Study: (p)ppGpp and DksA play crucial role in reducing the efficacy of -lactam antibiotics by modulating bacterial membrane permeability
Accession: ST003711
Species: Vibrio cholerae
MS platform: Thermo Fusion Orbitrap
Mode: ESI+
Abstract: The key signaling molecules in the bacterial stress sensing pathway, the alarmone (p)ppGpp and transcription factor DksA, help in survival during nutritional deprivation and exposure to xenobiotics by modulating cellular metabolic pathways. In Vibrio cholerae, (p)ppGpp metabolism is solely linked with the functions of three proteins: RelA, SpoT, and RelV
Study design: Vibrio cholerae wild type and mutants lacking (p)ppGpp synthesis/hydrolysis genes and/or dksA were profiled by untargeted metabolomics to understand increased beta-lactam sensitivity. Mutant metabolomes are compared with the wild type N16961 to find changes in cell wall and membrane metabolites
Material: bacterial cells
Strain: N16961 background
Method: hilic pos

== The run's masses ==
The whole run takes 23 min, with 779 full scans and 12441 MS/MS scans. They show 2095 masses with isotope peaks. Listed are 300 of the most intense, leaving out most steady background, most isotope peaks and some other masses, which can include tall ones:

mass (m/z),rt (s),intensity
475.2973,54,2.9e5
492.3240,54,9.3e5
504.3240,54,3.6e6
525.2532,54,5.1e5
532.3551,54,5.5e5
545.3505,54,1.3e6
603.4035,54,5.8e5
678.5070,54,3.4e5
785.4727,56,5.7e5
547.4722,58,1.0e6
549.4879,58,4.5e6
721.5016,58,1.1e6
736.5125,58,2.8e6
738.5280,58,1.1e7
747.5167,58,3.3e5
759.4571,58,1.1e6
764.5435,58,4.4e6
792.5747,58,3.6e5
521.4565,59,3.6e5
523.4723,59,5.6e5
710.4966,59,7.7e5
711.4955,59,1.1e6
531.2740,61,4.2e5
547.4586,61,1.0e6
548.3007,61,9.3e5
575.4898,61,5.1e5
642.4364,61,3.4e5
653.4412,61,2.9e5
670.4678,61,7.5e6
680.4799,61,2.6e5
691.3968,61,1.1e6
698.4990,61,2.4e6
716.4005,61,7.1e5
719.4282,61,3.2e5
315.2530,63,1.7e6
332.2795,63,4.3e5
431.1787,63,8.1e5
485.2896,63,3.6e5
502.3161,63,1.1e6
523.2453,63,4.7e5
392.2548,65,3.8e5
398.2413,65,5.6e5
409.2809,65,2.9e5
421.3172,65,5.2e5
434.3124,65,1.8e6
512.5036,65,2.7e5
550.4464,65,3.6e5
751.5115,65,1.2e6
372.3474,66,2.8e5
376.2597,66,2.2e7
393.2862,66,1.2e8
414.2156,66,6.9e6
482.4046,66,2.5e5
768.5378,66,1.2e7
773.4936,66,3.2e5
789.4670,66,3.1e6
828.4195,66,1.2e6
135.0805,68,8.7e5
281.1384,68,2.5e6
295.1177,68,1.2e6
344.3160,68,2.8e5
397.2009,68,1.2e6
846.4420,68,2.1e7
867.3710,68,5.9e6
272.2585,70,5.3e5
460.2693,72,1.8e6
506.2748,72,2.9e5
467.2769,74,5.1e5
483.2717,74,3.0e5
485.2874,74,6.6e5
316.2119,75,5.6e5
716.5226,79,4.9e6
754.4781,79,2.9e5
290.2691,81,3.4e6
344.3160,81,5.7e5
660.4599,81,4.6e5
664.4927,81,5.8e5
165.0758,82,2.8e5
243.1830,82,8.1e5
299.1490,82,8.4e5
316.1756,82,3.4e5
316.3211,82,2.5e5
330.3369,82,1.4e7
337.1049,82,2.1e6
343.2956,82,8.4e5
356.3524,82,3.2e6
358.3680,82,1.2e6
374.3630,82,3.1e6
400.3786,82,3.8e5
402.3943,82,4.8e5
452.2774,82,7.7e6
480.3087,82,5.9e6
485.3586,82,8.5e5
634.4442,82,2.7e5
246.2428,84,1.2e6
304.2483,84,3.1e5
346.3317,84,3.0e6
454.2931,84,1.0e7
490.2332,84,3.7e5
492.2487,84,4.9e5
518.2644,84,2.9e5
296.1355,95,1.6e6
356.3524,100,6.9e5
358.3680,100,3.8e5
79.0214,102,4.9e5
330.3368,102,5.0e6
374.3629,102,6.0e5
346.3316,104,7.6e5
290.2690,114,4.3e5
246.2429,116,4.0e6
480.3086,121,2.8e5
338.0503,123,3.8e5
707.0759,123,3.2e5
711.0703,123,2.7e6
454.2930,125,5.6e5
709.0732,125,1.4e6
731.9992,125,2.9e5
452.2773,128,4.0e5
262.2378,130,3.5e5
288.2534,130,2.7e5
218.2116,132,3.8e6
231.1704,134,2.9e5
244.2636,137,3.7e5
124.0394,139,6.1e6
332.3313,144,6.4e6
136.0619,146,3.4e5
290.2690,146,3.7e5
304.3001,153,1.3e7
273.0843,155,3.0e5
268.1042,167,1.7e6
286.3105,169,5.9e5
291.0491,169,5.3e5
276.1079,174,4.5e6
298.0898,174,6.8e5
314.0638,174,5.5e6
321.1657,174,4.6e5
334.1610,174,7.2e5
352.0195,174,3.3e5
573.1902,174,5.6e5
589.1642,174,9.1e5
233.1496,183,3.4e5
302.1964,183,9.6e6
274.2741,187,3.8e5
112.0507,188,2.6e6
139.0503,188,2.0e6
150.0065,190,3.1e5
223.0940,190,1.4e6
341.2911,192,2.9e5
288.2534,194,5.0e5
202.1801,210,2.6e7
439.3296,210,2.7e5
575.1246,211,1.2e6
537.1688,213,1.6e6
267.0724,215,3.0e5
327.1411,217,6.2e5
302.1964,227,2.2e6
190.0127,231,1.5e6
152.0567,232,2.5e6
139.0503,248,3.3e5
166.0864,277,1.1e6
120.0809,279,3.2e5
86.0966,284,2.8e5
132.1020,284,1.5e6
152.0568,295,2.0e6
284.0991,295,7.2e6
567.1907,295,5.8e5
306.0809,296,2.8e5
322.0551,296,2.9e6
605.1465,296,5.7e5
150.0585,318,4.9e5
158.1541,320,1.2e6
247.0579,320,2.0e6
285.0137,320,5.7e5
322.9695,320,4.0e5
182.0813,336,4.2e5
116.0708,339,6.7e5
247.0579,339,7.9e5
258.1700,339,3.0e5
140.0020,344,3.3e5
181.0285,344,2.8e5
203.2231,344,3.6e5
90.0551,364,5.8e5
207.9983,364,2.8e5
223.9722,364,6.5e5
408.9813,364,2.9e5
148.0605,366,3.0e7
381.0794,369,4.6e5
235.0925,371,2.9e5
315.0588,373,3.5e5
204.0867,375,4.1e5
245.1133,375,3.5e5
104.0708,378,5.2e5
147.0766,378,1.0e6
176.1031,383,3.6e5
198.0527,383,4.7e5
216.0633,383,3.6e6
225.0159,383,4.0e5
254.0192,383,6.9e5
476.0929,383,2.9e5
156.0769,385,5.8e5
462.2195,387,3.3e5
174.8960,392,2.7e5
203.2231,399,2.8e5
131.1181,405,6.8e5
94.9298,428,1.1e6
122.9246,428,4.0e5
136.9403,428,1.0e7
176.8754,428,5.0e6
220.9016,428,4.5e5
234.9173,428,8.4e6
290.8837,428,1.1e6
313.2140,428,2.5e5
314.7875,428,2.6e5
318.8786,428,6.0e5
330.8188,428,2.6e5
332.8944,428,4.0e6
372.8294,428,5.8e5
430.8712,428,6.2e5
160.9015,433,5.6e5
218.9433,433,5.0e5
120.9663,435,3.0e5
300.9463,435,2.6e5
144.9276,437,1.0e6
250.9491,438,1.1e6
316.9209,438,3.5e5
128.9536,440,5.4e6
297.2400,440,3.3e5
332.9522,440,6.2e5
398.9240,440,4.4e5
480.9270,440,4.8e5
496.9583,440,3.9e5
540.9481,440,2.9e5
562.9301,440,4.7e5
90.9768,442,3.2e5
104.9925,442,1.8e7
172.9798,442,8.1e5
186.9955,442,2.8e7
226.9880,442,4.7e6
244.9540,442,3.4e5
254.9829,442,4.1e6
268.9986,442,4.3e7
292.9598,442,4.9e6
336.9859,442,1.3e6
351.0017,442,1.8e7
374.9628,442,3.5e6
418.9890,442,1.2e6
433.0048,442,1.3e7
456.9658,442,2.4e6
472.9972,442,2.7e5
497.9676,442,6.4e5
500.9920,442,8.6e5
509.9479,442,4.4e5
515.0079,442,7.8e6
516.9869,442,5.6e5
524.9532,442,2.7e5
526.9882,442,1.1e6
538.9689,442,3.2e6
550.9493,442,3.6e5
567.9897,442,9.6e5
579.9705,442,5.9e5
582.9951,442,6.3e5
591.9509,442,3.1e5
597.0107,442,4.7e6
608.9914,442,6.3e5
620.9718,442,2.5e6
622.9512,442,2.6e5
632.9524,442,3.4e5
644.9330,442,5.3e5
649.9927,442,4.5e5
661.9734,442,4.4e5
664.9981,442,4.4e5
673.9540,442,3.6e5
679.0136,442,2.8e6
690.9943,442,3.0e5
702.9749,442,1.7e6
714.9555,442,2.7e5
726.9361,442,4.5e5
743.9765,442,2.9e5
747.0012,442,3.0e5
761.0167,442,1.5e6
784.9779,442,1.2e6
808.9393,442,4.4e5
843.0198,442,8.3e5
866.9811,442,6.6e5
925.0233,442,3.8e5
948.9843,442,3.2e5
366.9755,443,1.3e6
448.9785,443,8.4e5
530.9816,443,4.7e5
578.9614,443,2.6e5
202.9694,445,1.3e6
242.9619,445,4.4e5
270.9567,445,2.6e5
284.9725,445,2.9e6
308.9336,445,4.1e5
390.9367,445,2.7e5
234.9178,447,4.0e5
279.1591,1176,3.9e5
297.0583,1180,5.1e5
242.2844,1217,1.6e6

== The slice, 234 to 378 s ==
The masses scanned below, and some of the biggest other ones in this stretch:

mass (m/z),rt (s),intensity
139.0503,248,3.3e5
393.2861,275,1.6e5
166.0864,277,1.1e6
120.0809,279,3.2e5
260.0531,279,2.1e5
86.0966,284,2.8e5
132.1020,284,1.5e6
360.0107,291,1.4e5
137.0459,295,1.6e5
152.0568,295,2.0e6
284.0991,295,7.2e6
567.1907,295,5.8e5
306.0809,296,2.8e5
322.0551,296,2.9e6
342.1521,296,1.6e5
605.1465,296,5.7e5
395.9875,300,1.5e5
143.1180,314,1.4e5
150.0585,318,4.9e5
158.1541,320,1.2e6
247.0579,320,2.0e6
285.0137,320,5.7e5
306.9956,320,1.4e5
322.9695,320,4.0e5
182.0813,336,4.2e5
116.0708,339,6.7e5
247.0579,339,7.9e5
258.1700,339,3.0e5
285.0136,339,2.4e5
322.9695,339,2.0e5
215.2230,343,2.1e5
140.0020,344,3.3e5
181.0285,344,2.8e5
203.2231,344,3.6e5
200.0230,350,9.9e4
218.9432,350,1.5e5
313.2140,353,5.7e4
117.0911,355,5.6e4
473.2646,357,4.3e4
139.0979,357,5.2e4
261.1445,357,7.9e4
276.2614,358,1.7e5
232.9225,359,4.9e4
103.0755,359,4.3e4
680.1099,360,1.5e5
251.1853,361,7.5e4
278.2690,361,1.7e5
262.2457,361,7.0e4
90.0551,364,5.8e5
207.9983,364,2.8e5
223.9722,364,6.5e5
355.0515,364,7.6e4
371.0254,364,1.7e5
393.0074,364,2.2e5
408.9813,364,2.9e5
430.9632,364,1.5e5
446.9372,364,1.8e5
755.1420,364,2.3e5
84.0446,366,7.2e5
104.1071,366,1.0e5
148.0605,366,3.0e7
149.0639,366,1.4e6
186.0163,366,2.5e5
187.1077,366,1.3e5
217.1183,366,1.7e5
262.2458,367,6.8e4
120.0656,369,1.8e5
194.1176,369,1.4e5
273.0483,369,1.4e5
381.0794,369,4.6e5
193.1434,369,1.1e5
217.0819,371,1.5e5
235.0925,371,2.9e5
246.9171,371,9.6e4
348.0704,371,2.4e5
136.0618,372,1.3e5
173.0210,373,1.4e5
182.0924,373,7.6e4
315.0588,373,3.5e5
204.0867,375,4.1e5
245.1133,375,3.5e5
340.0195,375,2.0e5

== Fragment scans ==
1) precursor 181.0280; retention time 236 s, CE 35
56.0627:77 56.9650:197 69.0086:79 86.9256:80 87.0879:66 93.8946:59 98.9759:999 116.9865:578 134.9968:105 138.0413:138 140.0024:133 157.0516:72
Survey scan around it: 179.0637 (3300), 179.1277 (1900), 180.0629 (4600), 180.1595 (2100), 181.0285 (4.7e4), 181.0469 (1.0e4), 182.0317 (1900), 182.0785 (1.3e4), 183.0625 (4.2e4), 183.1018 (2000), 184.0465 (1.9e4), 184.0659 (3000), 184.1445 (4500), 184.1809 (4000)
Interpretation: Likely inorganic or metal-containing ion. (p = 0.80)

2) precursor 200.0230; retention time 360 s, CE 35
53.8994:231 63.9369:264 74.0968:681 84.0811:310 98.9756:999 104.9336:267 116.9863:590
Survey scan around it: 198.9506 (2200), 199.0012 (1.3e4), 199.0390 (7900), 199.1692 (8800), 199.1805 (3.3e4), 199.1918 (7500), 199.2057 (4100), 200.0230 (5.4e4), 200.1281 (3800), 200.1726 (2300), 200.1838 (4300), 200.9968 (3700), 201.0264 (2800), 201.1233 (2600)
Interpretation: Likely inorganic or metal-containing ion. This scan alone may not settle the call. (p = 0.78)

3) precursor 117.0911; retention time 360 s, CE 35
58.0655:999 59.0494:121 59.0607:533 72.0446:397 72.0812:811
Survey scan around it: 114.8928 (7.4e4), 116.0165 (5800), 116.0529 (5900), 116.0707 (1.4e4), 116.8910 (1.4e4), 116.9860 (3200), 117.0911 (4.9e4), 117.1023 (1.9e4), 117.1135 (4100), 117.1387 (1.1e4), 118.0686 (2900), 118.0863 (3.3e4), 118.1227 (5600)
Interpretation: Ion formula probably C6H13O2+. Possibly formed in the source. Much of the strong signal is not assigned to this ion. The spectrum may be mixed.

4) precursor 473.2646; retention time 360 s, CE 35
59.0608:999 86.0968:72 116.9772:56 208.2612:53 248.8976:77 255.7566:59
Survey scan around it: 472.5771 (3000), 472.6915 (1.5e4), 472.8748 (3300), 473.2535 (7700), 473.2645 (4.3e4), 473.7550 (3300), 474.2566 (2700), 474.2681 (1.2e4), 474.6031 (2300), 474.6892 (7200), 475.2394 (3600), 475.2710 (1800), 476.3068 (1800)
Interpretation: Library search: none. Formula candidates: C26H37N2O6+, score 0.47.

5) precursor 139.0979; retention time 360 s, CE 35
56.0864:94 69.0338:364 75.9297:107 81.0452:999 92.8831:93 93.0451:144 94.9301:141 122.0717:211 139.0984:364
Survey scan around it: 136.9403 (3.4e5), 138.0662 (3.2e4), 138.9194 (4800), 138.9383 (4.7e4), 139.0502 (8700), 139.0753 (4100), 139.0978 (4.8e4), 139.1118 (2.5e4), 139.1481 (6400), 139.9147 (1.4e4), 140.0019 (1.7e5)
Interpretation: The ion is C6H11N4+. This scan alone may not settle the call. (p = 0.98) The spectrum may be mixed.
Fragment ions: m/z 139.0984 C6H11N4+ precursor; m/z 122.0717 C6H8N3+ (NH3 lost); m/z 93.0451 C5H5N2+ (CH6N2 lost); m/z 81.0452 C4H5N2+ (C2H6N2 lost)

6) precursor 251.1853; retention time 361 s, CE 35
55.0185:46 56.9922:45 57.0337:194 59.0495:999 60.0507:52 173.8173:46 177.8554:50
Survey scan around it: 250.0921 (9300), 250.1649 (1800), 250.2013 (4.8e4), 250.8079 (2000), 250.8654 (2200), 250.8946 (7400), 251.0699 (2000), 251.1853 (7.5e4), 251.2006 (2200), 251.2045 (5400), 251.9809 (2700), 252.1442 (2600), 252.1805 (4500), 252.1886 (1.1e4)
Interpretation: Tentatively Tetrapropylene glycol, CC(O)COC(C)COC(C)COC(C)CO or a related isomer (C12H26O5, [M+H]+). (p = 0.51). Class: Organooxygen compounds.
Fragment ions: m/z 59.0495 C3H7O+; m/z 57.0337 C3H5O+; m/z 55.0185 C3H3O+
Possible structures for C12H26O5 [M+H]+ (probability): Tetrapropylene glycol, CC(O)COC(C)COC(C)COC(C)CO 0.31; CC(O)COC(C)COCC(C)OCC(C)O 0.05; 1-[2-[2-(2-hydroxypropoxy)propoxy]propoxy]propan-2-ol, CC(O)COCC(C)OCC(C)OCC(C)O 0.05; CC(O)COCC(C)OC(C)COCC(C)O 0.05; not listed 0.54

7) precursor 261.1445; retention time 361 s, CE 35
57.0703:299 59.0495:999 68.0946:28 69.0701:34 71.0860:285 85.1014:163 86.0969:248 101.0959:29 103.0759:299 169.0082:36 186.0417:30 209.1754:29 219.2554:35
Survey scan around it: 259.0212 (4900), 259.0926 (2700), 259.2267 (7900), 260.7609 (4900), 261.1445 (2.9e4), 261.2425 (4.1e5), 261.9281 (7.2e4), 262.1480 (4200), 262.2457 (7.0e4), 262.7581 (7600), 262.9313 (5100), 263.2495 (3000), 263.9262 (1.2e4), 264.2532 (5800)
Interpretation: C11H21N2O5+; most likely C11H20N2O5 as [M+H]+. No structure assigned. (p = 0.88) The spectrum may be mixed.
Fragment ions: m/z 103.0759 C5H11O2+; m/z 86.0969 C5H12N+; m/z 85.1014 C6H13+; m/z 71.0860 C5H11+; m/z 59.0495 C3H7O+; m/z 57.0703 C4H9+
Possible structures for C11H20N2O5 [M+H]+ (probability): Isoleucylglutamate, CCC(C)C(N)C(=O)NC(CCC(=O)O)C(=O)O 0.15; Leu-Glu, CC(C)CC(N)C(=O)NC(CCC(=O)O)C(=O)O 0.14; not listed 0.71

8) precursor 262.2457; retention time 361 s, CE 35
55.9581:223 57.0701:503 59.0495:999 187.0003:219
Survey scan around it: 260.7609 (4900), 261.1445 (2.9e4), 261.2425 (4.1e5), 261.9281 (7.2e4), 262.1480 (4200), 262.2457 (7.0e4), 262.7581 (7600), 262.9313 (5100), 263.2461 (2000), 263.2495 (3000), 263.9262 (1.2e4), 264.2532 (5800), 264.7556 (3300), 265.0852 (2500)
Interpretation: The ion is C15H33O3+. The selected precursor is its M+1 isotope peak. (p = 0.91) The spectrum may be mixed.

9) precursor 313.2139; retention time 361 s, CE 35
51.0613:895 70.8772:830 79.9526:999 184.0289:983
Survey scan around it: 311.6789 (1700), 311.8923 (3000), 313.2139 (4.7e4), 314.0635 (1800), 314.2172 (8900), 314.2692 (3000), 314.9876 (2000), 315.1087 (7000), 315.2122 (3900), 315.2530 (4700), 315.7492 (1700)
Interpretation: The ion is C16H34KO3+. Another ion of the same compound would help confirm this. Much of the strong signal is not assigned to this ion.

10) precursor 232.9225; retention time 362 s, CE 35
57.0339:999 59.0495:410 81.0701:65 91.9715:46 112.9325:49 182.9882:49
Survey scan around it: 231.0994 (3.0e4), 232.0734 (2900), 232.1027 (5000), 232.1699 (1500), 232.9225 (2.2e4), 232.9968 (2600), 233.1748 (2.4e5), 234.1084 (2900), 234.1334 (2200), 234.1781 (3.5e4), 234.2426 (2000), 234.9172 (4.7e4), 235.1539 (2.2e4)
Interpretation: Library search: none. No formula scored well. The spectrum may be mixed.

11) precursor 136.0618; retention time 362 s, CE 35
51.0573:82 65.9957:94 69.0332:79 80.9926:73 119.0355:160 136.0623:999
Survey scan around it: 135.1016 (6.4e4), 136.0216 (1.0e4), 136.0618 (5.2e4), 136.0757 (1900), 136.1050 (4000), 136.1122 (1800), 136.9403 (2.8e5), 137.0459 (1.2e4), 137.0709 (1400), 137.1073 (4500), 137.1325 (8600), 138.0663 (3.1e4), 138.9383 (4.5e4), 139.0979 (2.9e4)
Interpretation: The ion is C5H6N5+.

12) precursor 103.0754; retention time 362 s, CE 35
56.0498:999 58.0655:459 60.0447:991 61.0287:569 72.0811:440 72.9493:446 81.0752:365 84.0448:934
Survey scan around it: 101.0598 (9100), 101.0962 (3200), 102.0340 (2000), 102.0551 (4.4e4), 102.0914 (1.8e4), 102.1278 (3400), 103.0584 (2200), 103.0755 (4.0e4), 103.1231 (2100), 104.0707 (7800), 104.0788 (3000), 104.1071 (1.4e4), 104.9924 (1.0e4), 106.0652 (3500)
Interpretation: C5H11O2+; most likely C5H10O2 as [M+H]+. No structure assigned. Much of the strong signal is not assigned to this ion.

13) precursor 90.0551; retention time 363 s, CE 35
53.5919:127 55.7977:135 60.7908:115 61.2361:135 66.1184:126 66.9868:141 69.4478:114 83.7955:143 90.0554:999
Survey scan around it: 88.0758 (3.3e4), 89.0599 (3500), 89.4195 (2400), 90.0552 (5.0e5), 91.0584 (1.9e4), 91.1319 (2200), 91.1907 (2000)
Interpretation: The ion is C3H8NO2+. This scan alone may not settle the call. Much of the strong signal is not assigned to this ion.

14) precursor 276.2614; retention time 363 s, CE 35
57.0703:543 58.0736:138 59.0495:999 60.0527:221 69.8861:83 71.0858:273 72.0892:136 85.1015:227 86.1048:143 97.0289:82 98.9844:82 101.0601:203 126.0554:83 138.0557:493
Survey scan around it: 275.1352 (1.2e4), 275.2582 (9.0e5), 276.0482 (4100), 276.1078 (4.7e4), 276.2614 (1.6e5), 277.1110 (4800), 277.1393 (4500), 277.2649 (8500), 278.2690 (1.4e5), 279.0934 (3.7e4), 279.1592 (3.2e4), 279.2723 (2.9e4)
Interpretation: C16H35O3+; most likely C16H34O3 as [M+H]+. No structure assigned. The selected precursor is its M+1 isotope peak. (p = 0.92)

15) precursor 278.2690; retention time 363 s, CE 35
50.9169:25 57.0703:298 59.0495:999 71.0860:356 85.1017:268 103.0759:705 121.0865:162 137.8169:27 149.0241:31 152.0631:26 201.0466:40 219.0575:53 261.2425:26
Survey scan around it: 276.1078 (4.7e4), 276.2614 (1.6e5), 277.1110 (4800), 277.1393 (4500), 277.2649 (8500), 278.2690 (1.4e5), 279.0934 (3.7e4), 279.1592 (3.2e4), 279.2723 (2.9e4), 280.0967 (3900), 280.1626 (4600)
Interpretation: Tentatively 1-[2-(2-methoxyethoxy)ethoxy]decane, CCCCCCCCCCOCCOCCOC or a related isomer (C15H32O3, [M+NH4]+). (p = 0.52).
Fragment ions: m/z 121.0865 C5H13O3+; m/z 103.0759 C5H11O2+; m/z 85.1017 C6H13+; m/z 71.0860 C5H11+; m/z 59.0495 C3H7O+; m/z 57.0703 C4H9+

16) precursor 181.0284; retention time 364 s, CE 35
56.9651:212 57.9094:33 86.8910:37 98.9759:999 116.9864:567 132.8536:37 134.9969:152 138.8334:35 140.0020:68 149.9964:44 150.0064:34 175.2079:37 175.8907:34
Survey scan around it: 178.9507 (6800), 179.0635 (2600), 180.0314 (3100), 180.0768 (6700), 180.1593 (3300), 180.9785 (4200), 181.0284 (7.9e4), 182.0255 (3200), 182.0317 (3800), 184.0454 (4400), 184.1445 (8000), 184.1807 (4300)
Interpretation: Likely inorganic or metal-containing ion. (p = 0.80)

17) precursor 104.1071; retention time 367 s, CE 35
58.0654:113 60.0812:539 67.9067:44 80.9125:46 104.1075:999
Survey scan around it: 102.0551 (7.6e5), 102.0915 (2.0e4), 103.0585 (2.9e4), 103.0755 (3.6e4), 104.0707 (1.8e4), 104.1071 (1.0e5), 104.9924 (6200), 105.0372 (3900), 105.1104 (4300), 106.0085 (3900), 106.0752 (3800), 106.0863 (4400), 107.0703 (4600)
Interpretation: The ion is C5H14NO+. (p = 1.00).
Fragment ions: m/z 104.1075 C5H14NO+ precursor; m/z 60.0812 C3H10N+ (C2H4O lost); m/z 58.0654 C3H8N+ (C2H6O lost)

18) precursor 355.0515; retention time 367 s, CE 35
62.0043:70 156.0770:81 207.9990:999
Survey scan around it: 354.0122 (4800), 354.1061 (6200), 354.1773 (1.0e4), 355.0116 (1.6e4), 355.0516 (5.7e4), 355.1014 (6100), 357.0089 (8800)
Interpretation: C15H16ClN2O4S+; most likely C15H15ClN2O4S as [M+H]+. No structure assigned. (p = 0.83).
Fragment ions: m/z 207.9990 C10H7ClNS+

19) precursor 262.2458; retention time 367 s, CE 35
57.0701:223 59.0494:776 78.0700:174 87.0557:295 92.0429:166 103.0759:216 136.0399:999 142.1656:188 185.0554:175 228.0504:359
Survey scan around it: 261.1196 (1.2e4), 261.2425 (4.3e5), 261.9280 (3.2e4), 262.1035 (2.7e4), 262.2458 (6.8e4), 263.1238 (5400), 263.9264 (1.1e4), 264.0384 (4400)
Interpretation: Ion formula probably C15H33O3+. The selected precursor is its M+1 isotope peak.

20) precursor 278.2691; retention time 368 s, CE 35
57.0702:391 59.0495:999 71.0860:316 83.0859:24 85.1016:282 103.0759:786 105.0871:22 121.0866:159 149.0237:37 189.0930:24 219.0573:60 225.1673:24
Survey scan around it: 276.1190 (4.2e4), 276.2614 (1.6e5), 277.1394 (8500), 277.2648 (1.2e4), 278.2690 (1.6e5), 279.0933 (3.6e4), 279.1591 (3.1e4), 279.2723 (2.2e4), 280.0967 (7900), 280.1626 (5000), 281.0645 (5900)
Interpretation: Tentatively 1-[2-(2-methoxyethoxy)ethoxy]decane, CCCCCCCCCCOCCOCCOC or a related isomer (C15H32O3, [M+NH4]+). (p = 0.52). Class: Organooxygen compounds.
Fragment ions: m/z 121.0866 C5H13O3+; m/z 103.0759 C5H11O2+; m/z 85.1016 C6H13+; m/z 71.0860 C5H11+; m/z 59.0495 C3H7O+; m/z 57.0702 C4H9+

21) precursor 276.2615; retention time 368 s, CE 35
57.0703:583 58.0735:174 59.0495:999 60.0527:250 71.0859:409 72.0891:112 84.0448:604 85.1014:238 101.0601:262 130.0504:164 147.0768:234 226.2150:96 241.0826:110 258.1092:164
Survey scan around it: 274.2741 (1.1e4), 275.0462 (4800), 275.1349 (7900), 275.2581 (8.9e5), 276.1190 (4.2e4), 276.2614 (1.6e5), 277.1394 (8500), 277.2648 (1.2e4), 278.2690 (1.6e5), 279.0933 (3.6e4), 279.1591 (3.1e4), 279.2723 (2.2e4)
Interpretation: C16H35O3+; most likely C16H34O3 as [M+H]+. No structure assigned. The selected precursor is its M+1 isotope peak. (p = 0.92)

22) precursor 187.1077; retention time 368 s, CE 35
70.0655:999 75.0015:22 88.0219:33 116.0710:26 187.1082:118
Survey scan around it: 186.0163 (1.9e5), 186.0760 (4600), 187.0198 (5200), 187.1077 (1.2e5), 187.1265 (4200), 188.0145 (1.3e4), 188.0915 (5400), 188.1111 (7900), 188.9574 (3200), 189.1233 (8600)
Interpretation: C8H15N2O3+; most likely C8H14N2O3 as [M+H]+. No structure assigned. (p = 0.98).
Fragment ions: m/z 187.1082 C8H15N2O3+ precursor; m/z 70.0655 C4H8N+
Possible structures for C8H14N2O3 [M+H]+ (probability): H-pro-ala-oh, CC(NC(=O)C1CCCN1)C(=O)O 0.35; Alanyl-proline, CC(N)C(=O)N1CCCC1C(=O)O 0.18; not listed 0.47

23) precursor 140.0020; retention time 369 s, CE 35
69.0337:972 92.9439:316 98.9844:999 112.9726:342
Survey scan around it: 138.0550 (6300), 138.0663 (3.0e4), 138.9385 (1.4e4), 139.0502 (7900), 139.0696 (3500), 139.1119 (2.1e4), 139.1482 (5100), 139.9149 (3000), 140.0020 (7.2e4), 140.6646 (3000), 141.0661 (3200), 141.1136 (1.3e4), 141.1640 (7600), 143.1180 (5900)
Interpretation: Likely inorganic or metal-containing ion. (p = 0.65)

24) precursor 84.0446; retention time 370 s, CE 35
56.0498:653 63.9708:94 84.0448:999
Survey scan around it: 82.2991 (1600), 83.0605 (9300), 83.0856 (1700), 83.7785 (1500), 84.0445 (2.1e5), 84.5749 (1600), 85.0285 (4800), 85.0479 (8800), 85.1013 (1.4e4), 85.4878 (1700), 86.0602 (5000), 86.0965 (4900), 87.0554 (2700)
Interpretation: The ion is C4H6NO+. Possibly formed in the source. (p = 0.98).
Fragment ions: m/z 84.0448 C4H6NO+ precursor; m/z 56.0498 C3H6N+ (CO lost)

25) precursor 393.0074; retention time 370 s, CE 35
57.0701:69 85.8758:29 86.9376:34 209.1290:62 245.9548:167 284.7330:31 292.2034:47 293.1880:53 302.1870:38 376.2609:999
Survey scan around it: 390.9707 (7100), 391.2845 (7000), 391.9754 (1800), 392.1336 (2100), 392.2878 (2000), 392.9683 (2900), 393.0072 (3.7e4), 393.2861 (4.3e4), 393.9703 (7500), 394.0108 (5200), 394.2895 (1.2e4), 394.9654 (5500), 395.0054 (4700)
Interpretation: Elutes with scan 18, and the two masses fit one molecule, C15H15ClN2O4S, as [M+H]+ there and [M+K]+ here. The ion is then C15H15ClKN2O4S+.

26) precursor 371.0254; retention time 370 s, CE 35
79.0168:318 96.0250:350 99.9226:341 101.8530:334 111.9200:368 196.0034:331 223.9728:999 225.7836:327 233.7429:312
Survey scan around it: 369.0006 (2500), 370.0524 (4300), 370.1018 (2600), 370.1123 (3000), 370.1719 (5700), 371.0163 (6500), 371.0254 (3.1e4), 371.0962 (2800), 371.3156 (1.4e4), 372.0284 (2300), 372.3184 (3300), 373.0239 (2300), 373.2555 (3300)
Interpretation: Likely inorganic or metal-containing ion. (p = 0.65)

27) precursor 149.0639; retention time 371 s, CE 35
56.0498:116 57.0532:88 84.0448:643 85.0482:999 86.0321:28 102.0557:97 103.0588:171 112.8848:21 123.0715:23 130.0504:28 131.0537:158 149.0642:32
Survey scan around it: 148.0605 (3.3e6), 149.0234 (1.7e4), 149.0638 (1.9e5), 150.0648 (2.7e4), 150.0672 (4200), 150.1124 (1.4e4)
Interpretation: The ion is C5H10NO4+. The selected precursor is its M+1 isotope peak.

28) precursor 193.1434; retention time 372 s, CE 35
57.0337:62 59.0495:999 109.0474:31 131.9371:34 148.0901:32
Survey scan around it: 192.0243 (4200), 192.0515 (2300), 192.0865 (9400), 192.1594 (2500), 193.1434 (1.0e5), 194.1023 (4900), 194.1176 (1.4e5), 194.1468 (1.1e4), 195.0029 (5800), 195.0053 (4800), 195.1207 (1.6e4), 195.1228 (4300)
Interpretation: C9H21O4+; most likely C9H20O4 as [M+H]+. No structure assigned. (p = 0.72).
Fragment ions: m/z 59.0495 C3H7O+; m/z 57.0337 C3H5O+

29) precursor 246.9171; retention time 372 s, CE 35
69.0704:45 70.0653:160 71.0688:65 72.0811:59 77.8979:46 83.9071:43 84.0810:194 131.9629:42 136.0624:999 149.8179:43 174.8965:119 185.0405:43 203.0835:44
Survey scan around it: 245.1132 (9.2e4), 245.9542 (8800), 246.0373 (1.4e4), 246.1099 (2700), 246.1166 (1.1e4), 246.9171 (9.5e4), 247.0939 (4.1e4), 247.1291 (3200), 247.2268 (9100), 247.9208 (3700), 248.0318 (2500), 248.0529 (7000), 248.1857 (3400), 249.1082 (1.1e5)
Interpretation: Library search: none. No formula scored well.

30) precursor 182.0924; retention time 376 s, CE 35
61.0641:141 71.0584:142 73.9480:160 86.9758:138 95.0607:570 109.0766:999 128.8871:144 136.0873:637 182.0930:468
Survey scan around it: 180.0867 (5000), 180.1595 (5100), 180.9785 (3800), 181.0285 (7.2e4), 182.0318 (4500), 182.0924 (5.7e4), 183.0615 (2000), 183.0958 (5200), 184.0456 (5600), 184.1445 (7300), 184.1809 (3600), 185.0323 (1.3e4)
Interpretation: C8H12N3O2+; most likely C8H11N3O2 as [M+H]+. No structure assigned. (p = 0.94). Class: Carboxylic acids and derivatives.
Fragment ions: m/z 182.0930 C8H12N3O2+ precursor; m/z 136.0873 C7H10N3+ (CH2O2 lost); m/z 109.0766 C6H9N2+ (C2H3NO2 lost); m/z 95.0607 C5H7N2+ (C3H5NO2 lost)
Possible structures for C8H11N3O2 [M+H]+ (probability): CC1NC(C(=O)O)Cc2[nH]cnc21 0.36; CC1(C(=O)O)Cc2nc[nH]c2CN1 0.10; CC1(C(=O)O)NCCc2[nH]cnc21 0.04; Cn1cnc2c1CC(C(=O)O)NC2 0.03; not listed 0.47

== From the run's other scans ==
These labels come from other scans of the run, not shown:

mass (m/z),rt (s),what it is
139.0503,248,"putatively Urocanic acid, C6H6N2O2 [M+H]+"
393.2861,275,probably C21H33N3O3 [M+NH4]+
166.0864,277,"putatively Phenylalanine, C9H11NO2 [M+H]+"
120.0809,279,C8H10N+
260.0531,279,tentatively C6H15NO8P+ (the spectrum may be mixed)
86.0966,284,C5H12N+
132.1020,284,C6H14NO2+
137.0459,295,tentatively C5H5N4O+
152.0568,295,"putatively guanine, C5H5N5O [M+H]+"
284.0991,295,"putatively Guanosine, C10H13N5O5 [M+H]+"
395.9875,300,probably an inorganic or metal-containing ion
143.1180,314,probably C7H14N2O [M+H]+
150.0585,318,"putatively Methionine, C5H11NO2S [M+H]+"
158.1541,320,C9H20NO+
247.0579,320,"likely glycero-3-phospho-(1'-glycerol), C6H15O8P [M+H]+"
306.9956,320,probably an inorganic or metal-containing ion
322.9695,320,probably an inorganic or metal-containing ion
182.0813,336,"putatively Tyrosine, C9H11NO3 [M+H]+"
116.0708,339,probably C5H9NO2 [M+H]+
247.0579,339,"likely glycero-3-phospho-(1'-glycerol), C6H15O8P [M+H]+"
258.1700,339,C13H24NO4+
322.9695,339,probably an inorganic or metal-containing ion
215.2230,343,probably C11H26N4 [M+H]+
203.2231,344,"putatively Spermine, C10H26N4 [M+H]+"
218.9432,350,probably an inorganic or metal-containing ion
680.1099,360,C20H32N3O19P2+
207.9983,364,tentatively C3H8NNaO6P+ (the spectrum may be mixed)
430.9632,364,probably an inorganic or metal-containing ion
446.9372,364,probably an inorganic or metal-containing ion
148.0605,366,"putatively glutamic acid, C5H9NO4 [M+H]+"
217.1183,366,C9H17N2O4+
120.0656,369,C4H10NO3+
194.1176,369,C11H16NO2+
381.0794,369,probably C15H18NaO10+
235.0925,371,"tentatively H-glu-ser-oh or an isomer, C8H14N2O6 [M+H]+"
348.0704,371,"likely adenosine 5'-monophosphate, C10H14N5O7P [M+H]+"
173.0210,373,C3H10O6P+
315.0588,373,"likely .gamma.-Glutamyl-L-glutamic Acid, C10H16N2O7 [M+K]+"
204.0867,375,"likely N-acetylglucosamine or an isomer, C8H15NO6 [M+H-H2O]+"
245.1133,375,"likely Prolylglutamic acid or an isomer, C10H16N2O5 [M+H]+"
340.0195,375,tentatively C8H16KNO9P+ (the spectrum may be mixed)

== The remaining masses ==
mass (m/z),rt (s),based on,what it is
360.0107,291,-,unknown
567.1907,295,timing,probably [2M+H]+ of the molecule that gives 284.0991 (putatively Guanosine)
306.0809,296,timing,probably [M+Na]+ of the molecule that gives 284.0991 (putatively Guanosine)
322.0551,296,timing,probably [M+K]+ of the molecule that gives 284.0991 (putatively Guanosine)
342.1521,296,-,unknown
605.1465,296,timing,probably [2M+K]+ of the molecule that gives 284.0991 (putatively Guanosine)
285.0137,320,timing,probably [M+K]+ of the molecule that gives 247.0579 (likely glycero-3-phospho-(1'-glycerol))
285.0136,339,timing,probably [M+K]+ of the molecule that gives 247.0579 (likely glycero-3-phospho-(1'-glycerol))
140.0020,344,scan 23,probably an inorganic or metal-containing ion
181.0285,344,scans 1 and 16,probably an inorganic or metal-containing ion
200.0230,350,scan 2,probably an inorganic or metal-containing ion
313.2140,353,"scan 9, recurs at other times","probably C16H34KO3+ (the spectrum may be mixed) (perhaps background, or a peak's tail)"
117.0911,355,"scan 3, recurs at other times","tentatively C6H13O2+ (the spectrum may be mixed) (perhaps background, or a peak's tail)"
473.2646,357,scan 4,unknown
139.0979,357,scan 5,probably C6H11N4+ (the spectrum may be mixed)
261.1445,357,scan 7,probably C11H20N2O5 [M+H]+ (the spectrum may be mixed)
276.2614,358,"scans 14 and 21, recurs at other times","perhaps an isotope peak of C16H35O3+ (perhaps background, or a peak's tail)"
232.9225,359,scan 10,unknown
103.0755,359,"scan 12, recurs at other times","probably C5H10O2 [M+H]+ (the spectrum may be mixed) (perhaps background, or a peak's tail)"
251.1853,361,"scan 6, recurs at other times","tentatively Tetrapropylene glycol or an isomer, C12H26O5 [M+H]+, usually a lab contaminant (perhaps background, or a peak's tail)"
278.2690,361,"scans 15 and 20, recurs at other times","tentatively 1-[2-(2-methoxyethoxy)ethoxy]decane or an isomer, C15H32O3 [M+NH4]+, usually a lab contaminant (perhaps background, or a peak's tail)"
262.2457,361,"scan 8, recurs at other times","perhaps an isotope peak of C15H33O3+ (perhaps background, or a peak's tail)"
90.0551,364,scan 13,probably C3H8NO2+ (the spectrum may be mixed)
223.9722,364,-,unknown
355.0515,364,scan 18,probably C15H15ClN2O4S [M+H]+
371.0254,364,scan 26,probably an inorganic or metal-containing ion
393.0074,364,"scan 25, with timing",probably [M+K]+ of the molecule that gives 355.0515 (C15H15ClN2O4S)
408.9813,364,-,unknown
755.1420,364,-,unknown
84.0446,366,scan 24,probably C4H6NO+
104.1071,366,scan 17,C5H14NO+
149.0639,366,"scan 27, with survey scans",probably an isotope peak of 148.0605
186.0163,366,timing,probably [M+K]+ of the molecule that gives 148.0605 (putatively glutamic acid)
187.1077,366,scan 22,probably C8H14N2O3 [M+H]+
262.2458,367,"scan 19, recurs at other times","perhaps an isotope peak of C15H33O3+ (perhaps background, or a peak's tail)"
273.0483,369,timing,probably [M+K]+ of the molecule that gives 235.0925 (tentatively H-glu-ser-oh or an isomer)
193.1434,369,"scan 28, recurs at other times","probably C9H20O4 [M+H]+ (perhaps background, or a peak's tail)"
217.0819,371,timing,probably [M+H-H2O]+ of the molecule that gives 235.0925 (tentatively H-glu-ser-oh or an isomer)
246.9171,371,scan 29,unknown
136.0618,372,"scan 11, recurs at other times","probably C5H6N5+ (perhaps background, or a peak's tail)"
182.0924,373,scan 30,probably C8H11N3O2 [M+H]+

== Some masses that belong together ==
- At 295 s, 5 masses probably come from one molecule, putatively Guanosine (C10H13N5O5): 284.0991 [M+H]+, 306.0809 [M+Na]+, 322.0551 [M+K]+, 567.1907 [2M+H]+ and 605.1465 [2M+K]+.
- At 320 s, 2 masses probably come from one molecule, likely glycero-3-phospho-(1'-glycerol) (C6H15O8P): 247.0579 [M+H]+ and 285.0137 [M+K]+.
- At 339 s, 2 masses probably come from one molecule, likely glycero-3-phospho-(1'-glycerol) (C6H15O8P): 247.0579 [M+H]+ and 285.0136 [M+K]+.
- At 364 s, 2 masses probably come from one molecule, C15H15ClN2O4S: 355.0515 [M+H]+ and 393.0074 [M+K]+.
- At 366 s, 2 masses probably come from one molecule, putatively glutamic acid (C5H9NO4): 148.0605 [M+H]+ and 186.0163 [M+K]+.
- At 371 s, 3 masses probably come from one molecule, tentatively H-glu-ser-oh or an isomer (C8H14N2O6): 235.0925 [M+H]+, 273.0483 [M+K]+ and 217.0819 [M+H-H2O]+.